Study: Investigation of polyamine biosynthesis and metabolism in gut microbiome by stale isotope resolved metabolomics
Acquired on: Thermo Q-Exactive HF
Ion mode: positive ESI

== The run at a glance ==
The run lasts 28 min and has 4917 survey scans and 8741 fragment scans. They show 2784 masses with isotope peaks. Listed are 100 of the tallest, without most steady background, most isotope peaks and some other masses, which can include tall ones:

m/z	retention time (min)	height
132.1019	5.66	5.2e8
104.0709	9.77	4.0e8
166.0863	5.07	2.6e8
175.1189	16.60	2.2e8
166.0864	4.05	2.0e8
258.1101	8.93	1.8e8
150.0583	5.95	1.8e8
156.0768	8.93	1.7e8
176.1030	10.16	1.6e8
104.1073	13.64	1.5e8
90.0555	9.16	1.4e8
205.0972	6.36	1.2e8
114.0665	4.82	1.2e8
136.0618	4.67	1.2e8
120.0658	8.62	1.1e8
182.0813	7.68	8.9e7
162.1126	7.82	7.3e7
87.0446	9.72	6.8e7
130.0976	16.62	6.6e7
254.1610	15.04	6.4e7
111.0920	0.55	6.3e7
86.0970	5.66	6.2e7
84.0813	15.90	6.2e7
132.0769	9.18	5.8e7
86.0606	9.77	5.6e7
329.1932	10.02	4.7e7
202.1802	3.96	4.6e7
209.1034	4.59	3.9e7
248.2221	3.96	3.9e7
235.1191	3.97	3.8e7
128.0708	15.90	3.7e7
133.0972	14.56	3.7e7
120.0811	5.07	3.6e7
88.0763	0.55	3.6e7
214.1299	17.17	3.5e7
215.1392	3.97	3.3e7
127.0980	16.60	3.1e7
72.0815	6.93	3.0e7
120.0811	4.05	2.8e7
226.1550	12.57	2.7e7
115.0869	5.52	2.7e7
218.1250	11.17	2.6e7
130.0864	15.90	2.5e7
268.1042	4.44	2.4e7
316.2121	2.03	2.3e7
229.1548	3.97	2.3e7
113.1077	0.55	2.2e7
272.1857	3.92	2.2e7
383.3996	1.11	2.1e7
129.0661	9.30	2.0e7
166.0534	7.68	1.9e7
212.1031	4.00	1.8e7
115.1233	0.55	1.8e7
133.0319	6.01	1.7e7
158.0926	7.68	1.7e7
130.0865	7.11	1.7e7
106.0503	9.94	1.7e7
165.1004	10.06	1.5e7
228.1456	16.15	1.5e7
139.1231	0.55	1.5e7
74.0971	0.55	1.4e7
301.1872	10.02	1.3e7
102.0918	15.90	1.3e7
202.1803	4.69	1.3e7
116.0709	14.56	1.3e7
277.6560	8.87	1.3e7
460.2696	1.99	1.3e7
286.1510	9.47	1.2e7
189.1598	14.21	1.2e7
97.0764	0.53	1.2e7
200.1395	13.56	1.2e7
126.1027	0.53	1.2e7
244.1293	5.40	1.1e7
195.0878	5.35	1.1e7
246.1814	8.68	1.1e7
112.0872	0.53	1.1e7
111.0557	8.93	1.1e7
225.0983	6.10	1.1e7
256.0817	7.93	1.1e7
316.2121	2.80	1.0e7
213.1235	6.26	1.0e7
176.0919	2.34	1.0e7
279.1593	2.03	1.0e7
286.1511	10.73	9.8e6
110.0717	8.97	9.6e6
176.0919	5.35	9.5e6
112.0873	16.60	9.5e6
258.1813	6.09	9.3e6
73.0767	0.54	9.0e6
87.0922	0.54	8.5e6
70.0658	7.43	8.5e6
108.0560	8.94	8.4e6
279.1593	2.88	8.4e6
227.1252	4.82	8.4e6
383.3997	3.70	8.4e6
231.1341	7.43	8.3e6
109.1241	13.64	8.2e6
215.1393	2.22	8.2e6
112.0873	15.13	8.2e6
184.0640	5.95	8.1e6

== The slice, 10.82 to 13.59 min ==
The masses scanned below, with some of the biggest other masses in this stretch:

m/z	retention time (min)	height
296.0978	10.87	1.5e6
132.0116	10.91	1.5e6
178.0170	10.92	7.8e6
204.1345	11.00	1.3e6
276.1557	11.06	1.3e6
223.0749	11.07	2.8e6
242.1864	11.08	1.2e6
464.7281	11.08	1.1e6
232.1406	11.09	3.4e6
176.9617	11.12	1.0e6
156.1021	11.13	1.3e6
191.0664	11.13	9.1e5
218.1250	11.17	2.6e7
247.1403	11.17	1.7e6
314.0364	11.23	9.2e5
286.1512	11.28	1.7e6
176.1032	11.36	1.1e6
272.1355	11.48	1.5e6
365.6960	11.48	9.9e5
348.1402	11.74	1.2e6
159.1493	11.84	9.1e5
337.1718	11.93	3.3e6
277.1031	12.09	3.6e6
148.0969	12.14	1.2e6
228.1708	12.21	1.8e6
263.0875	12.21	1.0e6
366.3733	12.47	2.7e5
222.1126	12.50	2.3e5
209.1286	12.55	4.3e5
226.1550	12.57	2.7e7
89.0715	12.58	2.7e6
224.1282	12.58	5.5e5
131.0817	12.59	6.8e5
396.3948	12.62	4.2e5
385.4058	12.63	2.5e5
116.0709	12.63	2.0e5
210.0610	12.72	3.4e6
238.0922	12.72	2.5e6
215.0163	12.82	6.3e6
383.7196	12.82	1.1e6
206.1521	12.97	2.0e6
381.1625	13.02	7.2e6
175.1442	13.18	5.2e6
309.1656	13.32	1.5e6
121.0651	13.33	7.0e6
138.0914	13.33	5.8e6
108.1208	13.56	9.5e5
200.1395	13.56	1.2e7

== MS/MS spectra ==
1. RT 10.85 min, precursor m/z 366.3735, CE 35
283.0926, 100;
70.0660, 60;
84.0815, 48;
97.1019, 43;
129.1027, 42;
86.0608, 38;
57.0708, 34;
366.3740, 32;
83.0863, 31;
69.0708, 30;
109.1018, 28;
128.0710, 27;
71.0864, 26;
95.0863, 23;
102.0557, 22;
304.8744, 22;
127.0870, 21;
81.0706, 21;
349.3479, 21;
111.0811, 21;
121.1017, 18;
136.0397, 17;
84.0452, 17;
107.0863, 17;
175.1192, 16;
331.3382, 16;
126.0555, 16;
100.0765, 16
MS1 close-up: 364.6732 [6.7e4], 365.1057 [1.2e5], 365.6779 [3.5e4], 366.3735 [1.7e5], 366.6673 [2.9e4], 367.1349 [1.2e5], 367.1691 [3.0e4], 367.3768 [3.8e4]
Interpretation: Best ion formula, uncertain: C24H48NO+. The spectrum may be mixed.
Peak formulas, by exact mass:
- 366.3740 C24H48NO+ (precursor)
- 349.3479 C24H45O+ (loss of NH3)
- 331.3382 C24H43+ (loss of H2O + NH3)
- 121.1017 C9H13+
- 111.0811 C7H11O+
- 109.1018 C8H13+
- 107.0863 C8H11+
- 100.0765 C5H10NO+
- 97.1019 C7H13+
- 95.0863 C7H11+
- 86.0608 C4H8NO+
- 84.0815 C5H10N+
- 84.0452 C4H6NO+
- 83.0863 C6H11+
- 81.0706 C6H9+
- 71.0864 C5H11+
- 70.0660 C4H8N+
- 69.0708 C5H9+
- 57.0708 C4H9+

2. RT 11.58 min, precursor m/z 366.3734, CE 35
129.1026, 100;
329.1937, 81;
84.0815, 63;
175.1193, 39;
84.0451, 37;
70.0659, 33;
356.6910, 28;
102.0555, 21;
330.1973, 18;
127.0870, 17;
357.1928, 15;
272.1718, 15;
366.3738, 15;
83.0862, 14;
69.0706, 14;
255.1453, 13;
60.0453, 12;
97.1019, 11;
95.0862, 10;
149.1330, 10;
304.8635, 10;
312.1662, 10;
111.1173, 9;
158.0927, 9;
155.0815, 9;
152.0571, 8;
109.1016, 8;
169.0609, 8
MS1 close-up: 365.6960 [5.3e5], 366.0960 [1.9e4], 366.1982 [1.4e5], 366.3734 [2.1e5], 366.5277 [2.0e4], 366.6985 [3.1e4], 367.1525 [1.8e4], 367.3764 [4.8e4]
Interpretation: Best ion formula, uncertain: C24H48NO+. A better scan would help confirm this. Much of the strong signal is not assigned to this ion. The spectrum may be mixed.

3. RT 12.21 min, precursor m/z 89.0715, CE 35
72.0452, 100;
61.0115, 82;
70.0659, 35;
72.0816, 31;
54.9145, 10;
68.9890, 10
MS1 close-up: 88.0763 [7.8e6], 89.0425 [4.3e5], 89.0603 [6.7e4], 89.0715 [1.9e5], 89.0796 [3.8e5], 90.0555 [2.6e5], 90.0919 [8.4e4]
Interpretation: Losses from the precursor: NH3 to 72.0452. By mass alone: 72.0452 C3H6NO+. The spectrum may be mixed.

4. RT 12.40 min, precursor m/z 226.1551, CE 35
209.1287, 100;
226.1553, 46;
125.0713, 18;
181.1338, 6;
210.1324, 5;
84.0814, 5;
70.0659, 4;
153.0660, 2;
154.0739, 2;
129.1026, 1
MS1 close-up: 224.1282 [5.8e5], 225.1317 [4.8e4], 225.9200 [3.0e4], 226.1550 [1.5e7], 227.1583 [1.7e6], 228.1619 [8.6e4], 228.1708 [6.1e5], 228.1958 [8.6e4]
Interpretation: Likely formula C11H19N3O2 ([M+H]+, ion C11H20N3O2+).
Possible structures for C11H19N3O2 [M+H]+ (probability):
- NCCCCC1NC(=O)C2CCCN2C1=O: 40%
- other: 60%
Peak formulas, by exact mass:
- 226.1553 C11H20N3O2+ (precursor)
- 209.1287 C11H17N2O2+ (loss of NH3)
- 181.1338 C10H17N2O+ (loss of CH3NO)
- 125.0713 C6H9N2O+
- 84.0814 C5H10N+

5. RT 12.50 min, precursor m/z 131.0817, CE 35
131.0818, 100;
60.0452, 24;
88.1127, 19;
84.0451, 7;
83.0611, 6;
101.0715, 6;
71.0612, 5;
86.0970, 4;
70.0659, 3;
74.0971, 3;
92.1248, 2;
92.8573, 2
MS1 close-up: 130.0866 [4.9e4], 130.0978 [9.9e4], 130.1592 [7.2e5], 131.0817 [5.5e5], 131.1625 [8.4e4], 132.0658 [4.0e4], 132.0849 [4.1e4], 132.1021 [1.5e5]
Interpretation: Ion formula C5H11N2O2+; adduct and structure open.
Peak formulas, by exact mass:
- 131.0818 C5H11N2O2+ (precursor)
- 101.0715 C4H9N2O+ (loss of CH2O)
- 84.0451 C4H6NO+ (loss of CH5NO)
- 83.0611 C4H7N2+ (loss of CH4O2)
- 71.0612 C3H7N2+ (loss of C2H4O2)
- 70.0659 C4H8N+ (loss of CH3NO2)
- 60.0452 C2H6NO+ (loss of C3H5NO)

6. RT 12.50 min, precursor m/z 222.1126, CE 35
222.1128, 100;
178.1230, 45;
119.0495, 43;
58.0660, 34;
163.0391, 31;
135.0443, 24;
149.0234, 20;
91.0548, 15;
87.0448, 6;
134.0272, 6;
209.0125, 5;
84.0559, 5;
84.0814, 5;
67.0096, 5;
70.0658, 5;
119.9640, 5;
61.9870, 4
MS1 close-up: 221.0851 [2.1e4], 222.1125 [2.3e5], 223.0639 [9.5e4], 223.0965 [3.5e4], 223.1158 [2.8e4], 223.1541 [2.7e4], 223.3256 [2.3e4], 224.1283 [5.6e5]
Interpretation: Ion formula C12H16NO3+; adduct and structure open.
Possible structures for C12H16NO3 [M]+ (probability):
- C[N+](C)(C)CC(=O)c1ccc(C(=O)O)cc1 (in silico): 9%
- C[N+](C)(C)C(C(=O)O)C(=O)c1ccccc1 (in silico): 7%
- other: 84%
Peak formulas, by exact mass:
- 222.1128 C12H16NO3+ (precursor)
- 178.1230 C11H16NO+ (loss of CO2)
- 163.0391 C9H7O3+ (loss of C3H9N)
- 149.0234 C8H5O3+ (loss of C4H11N)
- 135.0443 C8H7O2+ (loss of C4H9NO)
- 119.0495 C8H7O+
- 91.0548 C7H7+
- 87.0448 C4H7O2+
- 84.0814 C5H10N+
- 70.0658 C4H8N+
- 58.0660 C3H8N+

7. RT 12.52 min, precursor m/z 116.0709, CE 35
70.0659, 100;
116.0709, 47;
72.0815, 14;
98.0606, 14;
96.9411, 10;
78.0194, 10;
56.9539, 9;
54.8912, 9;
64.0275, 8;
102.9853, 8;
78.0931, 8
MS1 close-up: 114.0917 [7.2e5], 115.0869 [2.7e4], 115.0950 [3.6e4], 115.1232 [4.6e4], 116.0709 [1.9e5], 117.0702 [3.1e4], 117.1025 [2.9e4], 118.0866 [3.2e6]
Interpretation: Likely formula C5H9NO2 ([M+H]+, ion C5H10NO2+).
Possible structures for C5H9NO2 [M+H]+ (probability):
- Proline, O=C(O)C1CCCN1: 15%
- other: 85%
Peak formulas, by exact mass:
- 116.0709 C5H10NO2+ (precursor)
- 98.0606 C5H8NO+ (loss of H2O)
- 72.0815 C4H10N+ (loss of CO2)
- 70.0659 C4H8N+ (loss of CH2O2)

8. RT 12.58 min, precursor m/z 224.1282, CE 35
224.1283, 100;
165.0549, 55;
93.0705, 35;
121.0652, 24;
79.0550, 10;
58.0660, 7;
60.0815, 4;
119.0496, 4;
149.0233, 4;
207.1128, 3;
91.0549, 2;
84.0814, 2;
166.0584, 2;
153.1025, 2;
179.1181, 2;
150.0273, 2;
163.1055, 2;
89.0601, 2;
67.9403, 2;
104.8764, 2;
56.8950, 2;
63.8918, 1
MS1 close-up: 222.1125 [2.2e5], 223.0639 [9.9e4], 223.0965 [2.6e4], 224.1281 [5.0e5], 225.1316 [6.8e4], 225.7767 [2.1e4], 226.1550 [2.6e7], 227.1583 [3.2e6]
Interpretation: Ion formula C12H18NO3+; adduct and structure open.
Possible structures for C12H18NO3 [M]+ (probability):
- tyrosine betaine, C[N+](C)(C)C(Cc1ccc(O)cc1)C(=O)O: 10%
- C[N+](C)(C)CC(OC(=O)O)c1ccccc1 (in silico): 5%
- other: 85%
Peak formulas, by exact mass:
- 224.1283 C12H18NO3+ (precursor)
- 165.0549 C9H9O3+ (loss of C3H9N)
- 121.0652 C8H9O+
- 119.0496 C8H7O+
- 93.0705 C7H9+
- 91.0549 C7H7+
- 79.0550 C6H7+
- 60.0815 C3H10N+
- 58.0660 C3H8N+

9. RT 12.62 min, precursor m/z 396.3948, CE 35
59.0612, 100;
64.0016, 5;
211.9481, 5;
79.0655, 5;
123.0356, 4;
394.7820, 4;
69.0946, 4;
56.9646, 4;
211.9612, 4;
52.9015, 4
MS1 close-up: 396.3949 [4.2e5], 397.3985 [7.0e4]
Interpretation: Ion formula C24H50N3O+; adduct and structure open. Another ion of the same compound would help confirm this.
Peak formulas, by exact mass:
- 59.0612 C2H7N2+

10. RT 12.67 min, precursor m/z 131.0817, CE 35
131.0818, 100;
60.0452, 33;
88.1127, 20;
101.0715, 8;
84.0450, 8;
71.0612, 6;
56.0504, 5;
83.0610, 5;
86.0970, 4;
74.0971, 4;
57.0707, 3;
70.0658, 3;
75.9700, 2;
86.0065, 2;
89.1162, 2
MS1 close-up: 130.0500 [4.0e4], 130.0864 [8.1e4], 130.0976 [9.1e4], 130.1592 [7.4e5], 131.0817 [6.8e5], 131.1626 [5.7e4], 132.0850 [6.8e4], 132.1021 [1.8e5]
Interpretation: Ion formula C5H11N2O2+; adduct and structure open.
Peak formulas, by exact mass:
- 131.0818 C5H11N2O2+ (precursor)
- 101.0715 C4H9N2O+ (loss of CH2O)
- 84.0450 C4H6NO+ (loss of CH5NO)
- 83.0610 C4H7N2+ (loss of CH4O2)
- 71.0612 C3H7N2+ (loss of C2H4O2)
- 70.0658 C4H8N+ (loss of CH3NO2)
- 60.0452 C2H6NO+ (loss of C3H5NO)
- 57.0707 C4H9+ (loss of CH2N2O2)
- 56.0504 C3H6N+ (loss of C2H5NO2)

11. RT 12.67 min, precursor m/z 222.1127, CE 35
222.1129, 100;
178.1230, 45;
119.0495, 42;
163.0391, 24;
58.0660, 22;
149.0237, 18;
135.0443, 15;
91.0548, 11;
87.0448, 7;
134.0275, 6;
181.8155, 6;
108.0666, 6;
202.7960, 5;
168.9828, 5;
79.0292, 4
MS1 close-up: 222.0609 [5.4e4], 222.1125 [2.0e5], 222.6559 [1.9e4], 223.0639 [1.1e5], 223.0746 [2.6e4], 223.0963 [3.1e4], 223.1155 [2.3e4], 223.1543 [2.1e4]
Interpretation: Ion formula C12H16NO3+; adduct and structure open.
Possible structures for C12H16NO3 [M]+ (probability):
- C[N+](C)(C)CC(=O)c1ccc(C(=O)O)cc1 (in silico): 9%
- C[N+](C)(C)C(C(=O)O)C(=O)c1ccccc1 (in silico): 7%
- other: 84%
Peak formulas, by exact mass:
- 222.1129 C12H16NO3+ (precursor)
- 178.1230 C11H16NO+ (loss of CO2)
- 163.0391 C9H7O3+ (loss of C3H9N)
- 149.0237 C8H5O3+ (loss of C4H11N)
- 135.0443 C8H7O2+ (loss of C4H9NO)
- 119.0495 C8H7O+
- 108.0666 C3H10NO3+
- 91.0548 C7H7+
- 87.0448 C4H7O2+
- 58.0660 C3H8N+

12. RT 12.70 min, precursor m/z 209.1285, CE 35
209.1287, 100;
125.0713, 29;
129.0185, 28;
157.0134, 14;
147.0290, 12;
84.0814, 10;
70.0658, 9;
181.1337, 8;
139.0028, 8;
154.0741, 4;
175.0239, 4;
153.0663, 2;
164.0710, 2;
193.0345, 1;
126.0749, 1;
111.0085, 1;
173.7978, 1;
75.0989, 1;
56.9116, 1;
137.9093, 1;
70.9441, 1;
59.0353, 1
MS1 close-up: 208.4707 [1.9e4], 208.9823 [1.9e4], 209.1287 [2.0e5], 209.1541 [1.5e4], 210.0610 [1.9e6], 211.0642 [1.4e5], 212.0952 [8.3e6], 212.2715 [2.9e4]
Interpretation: This mass peaks at the same time as that of scan 4, and together they fit one molecule, C11H19N3O2, as [M+H]+ there and [M+H-NH3]+ here. That would make the ion C11H17N2O2+.

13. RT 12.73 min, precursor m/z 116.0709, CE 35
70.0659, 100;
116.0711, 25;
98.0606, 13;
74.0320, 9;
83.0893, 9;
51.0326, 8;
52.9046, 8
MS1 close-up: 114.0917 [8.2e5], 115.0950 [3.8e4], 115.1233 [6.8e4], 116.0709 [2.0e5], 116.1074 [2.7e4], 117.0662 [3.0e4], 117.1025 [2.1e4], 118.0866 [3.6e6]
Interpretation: Likely formula C5H9NO2 ([M+H]+, ion C5H10NO2+).
Possible structures for C5H9NO2 [M+H]+ (probability):
- Proline, O=C(O)C1CCCN1: 11%
- 2-hydroxy-3-methylbut-3-enamide, C=C(C)C(O)C(N)=O: 4%
- other: 85%
Peak formulas, by exact mass:
- 116.0711 C5H10NO2+ (precursor)
- 98.0606 C5H8NO+ (loss of H2O)
- 70.0659 C4H8N+ (loss of CH2O2)

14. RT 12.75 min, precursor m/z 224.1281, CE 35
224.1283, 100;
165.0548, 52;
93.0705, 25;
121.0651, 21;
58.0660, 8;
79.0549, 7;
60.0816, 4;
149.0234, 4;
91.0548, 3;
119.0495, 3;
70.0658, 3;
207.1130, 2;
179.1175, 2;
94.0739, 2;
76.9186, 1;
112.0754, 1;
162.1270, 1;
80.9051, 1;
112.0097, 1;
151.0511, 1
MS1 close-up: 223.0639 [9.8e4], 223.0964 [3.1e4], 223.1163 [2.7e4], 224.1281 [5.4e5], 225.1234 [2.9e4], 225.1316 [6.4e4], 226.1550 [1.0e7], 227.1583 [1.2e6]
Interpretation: Ion formula C12H18NO3+; adduct and structure open.
Possible structures for C12H18NO3 [M]+ (probability):
- tyrosine betaine, C[N+](C)(C)C(Cc1ccc(O)cc1)C(=O)O: 10%
- C[N+](C)(C)CC(OC(=O)O)c1ccccc1 (in silico): 5%
- other: 85%
Peak formulas, by exact mass:
- 224.1283 C12H18NO3+ (precursor)
- 165.0548 C9H9O3+ (loss of C3H9N)
- 121.0651 C8H9O+
- 119.0495 C8H7O+
- 93.0705 C7H9+
- 91.0548 C7H7+
- 79.0549 C6H7+
- 70.0658 C4H8N+
- 60.0816 C3H10N+
- 58.0660 C3H8N+

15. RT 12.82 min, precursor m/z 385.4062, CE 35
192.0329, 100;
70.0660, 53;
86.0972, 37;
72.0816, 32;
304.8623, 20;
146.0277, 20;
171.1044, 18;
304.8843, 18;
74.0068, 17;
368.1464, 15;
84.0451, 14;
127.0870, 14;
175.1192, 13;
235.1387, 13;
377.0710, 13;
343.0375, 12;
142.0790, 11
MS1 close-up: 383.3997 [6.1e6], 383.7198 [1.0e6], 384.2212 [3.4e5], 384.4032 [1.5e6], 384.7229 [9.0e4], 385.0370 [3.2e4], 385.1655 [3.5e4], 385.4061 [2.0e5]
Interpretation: By mass alone: 127.0870 C6H11N2O+, 86.0972 C5H12N+, 84.0451 C4H6NO+, 72.0816 C4H10N+.

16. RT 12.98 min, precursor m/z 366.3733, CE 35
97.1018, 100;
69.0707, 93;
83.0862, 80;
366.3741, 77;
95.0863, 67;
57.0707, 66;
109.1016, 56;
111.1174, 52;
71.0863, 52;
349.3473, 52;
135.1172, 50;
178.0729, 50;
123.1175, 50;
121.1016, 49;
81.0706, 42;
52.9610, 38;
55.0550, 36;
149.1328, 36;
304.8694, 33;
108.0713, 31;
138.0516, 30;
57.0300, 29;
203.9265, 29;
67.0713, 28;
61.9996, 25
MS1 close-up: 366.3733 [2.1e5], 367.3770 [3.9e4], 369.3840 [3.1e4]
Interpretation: Ion formula C24H48NO+; adduct and structure open.
Peak formulas, by exact mass:
- 366.3741 C24H48NO+ (precursor)
- 349.3473 C24H45O+ (loss of NH3)
- 149.1328 C11H17+
- 135.1172 C10H15+
- 123.1175 C9H15+
- 121.1016 C9H13+
- 111.1174 C8H15+
- 109.1016 C8H13+
- 97.1018 C7H13+
- 95.0863 C7H11+
- 83.0862 C6H11+
- 81.0706 C6H9+
- 71.0863 C5H11+
- 69.0707 C5H9+
- 57.0707 C4H9+
- 55.0550 C4H7+

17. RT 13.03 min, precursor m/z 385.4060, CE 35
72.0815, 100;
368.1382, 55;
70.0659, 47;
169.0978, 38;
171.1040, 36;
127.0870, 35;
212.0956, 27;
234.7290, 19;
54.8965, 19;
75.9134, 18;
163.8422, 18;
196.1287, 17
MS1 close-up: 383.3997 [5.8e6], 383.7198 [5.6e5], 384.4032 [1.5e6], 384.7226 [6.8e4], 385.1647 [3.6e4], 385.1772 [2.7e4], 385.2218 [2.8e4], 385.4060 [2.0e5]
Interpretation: By mass alone: 169.0978 C8H13N2O2+, 127.0870 C6H11N2O+, 72.0815 C4H10N+, 70.0659 C4H8N+.

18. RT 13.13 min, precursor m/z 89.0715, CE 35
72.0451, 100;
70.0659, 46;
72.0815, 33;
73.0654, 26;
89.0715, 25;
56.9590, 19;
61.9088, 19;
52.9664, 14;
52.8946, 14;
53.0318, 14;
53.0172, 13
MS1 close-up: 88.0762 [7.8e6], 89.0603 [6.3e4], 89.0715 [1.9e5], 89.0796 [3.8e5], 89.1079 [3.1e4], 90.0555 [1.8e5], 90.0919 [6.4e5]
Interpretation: Losses from the precursor: NH3 to 72.0451. By mass alone: 72.0451 C3H6NO+. The spectrum may be mixed.

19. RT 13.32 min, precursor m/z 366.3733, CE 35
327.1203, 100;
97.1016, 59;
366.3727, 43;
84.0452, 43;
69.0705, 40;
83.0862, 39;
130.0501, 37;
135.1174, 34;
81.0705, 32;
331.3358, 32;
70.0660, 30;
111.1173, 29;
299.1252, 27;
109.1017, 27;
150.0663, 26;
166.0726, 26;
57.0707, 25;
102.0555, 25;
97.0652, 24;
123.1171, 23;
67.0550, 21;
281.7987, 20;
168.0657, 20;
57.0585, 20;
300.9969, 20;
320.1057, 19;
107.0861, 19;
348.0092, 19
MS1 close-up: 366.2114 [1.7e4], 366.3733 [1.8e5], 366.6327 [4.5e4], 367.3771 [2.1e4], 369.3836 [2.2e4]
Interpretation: Best ion formula, uncertain: C24H48NO+.
Peak formulas, by exact mass:
- 366.3727 C24H48NO+ (precursor)
- 135.1174 C10H15+
- 123.1171 C9H15+
- 111.1173 C8H15+
- 109.1017 C8H13+
- 107.0861 C8H11+
- 97.1016 C7H13+
- 97.0652 C6H9O+
- 84.0452 C4H6NO+
- 83.0862 C6H11+
- 81.0705 C6H9+
- 70.0660 C4H8N+
- 69.0705 C5H9+
- 67.0550 C5H7+
- 57.0707 C4H9+

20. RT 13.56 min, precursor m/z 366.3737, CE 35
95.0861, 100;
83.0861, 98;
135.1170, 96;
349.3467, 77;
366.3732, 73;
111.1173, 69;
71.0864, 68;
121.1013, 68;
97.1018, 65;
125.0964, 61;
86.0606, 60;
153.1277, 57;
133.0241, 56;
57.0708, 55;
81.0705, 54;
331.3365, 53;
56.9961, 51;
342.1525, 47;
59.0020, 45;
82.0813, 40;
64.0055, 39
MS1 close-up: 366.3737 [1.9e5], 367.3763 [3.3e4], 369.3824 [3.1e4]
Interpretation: Tentatively the lipid FA 24:1 amide (C24H47NO, [M+H]+).
Peak formulas, by exact mass:
- 366.3732 C24H48NO+ (precursor)
- 349.3467 C24H45O+ (loss of NH3)
- 331.3365 C24H43+ (loss of H2O + NH3)
- 153.1277 C10H17O+
- 135.1170 C10H15+
- 125.0964 C8H13O+
- 121.1013 C9H13+
- 111.1173 C8H15+
- 97.1018 C7H13+
- 95.0861 C7H11+
- 86.0606 C4H8NO+
- 83.0861 C6H11+
- 81.0705 C6H9+
- 71.0864 C5H11+
- 57.0708 C4H9+

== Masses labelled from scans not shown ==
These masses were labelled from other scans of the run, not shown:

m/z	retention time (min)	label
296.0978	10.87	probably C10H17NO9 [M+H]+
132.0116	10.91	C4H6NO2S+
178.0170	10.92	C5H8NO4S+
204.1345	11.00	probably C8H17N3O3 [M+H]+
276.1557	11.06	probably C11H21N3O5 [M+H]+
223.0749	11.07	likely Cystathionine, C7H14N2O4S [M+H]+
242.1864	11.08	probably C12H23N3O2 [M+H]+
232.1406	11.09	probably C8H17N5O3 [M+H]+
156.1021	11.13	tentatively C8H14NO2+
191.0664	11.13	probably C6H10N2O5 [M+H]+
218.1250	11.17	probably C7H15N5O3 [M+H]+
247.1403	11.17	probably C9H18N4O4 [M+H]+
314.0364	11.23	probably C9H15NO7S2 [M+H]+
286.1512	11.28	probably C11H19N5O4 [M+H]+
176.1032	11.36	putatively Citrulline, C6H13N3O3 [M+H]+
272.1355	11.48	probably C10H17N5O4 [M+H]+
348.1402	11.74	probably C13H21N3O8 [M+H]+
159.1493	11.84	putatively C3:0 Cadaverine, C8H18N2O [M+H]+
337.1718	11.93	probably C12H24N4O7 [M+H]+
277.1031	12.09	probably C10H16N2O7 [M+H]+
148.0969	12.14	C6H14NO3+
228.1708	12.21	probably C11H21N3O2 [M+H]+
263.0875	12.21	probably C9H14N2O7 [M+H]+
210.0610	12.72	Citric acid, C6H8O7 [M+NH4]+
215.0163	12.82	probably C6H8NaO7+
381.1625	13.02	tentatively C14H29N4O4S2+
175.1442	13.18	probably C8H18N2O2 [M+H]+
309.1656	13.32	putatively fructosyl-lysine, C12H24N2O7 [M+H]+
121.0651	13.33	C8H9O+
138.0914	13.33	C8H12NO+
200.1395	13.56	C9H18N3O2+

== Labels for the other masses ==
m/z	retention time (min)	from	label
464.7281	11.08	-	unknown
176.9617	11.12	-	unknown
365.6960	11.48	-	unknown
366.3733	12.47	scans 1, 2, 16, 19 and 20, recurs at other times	tentatively FA 24:1 amide, C24H47NO [M+H]+, usually a lab contaminant (perhaps background, or a peak's tail)
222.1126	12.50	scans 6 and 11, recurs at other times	C12H16NO3+ (perhaps background, or a peak's tail)
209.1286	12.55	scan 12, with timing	probably [M+H-NH3]+ of the molecule that gives 226.1550 (C11H19N3O2)
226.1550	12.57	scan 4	probably C11H19N3O2 [M+H]+
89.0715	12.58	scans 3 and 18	unknown
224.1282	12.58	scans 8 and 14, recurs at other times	C12H18NO3+ (perhaps background, or a peak's tail)
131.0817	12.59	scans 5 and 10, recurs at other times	C5H11N2O2+ (perhaps background, or a peak's tail)
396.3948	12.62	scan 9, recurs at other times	probably C24H50N3O+ (perhaps background, or a peak's tail)
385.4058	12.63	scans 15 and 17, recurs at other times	unknown (perhaps background, or a peak's tail)
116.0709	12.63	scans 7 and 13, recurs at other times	probably C5H9NO2 [M+H]+ (perhaps background, or a peak's tail)
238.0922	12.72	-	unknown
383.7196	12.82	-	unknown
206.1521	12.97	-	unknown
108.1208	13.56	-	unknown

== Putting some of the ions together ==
- At 12.57 min, 2 masses probably come from one molecule, C11H19N3O2: 226.1550 [M+H]+ and 209.1286 [M+H-NH3]+.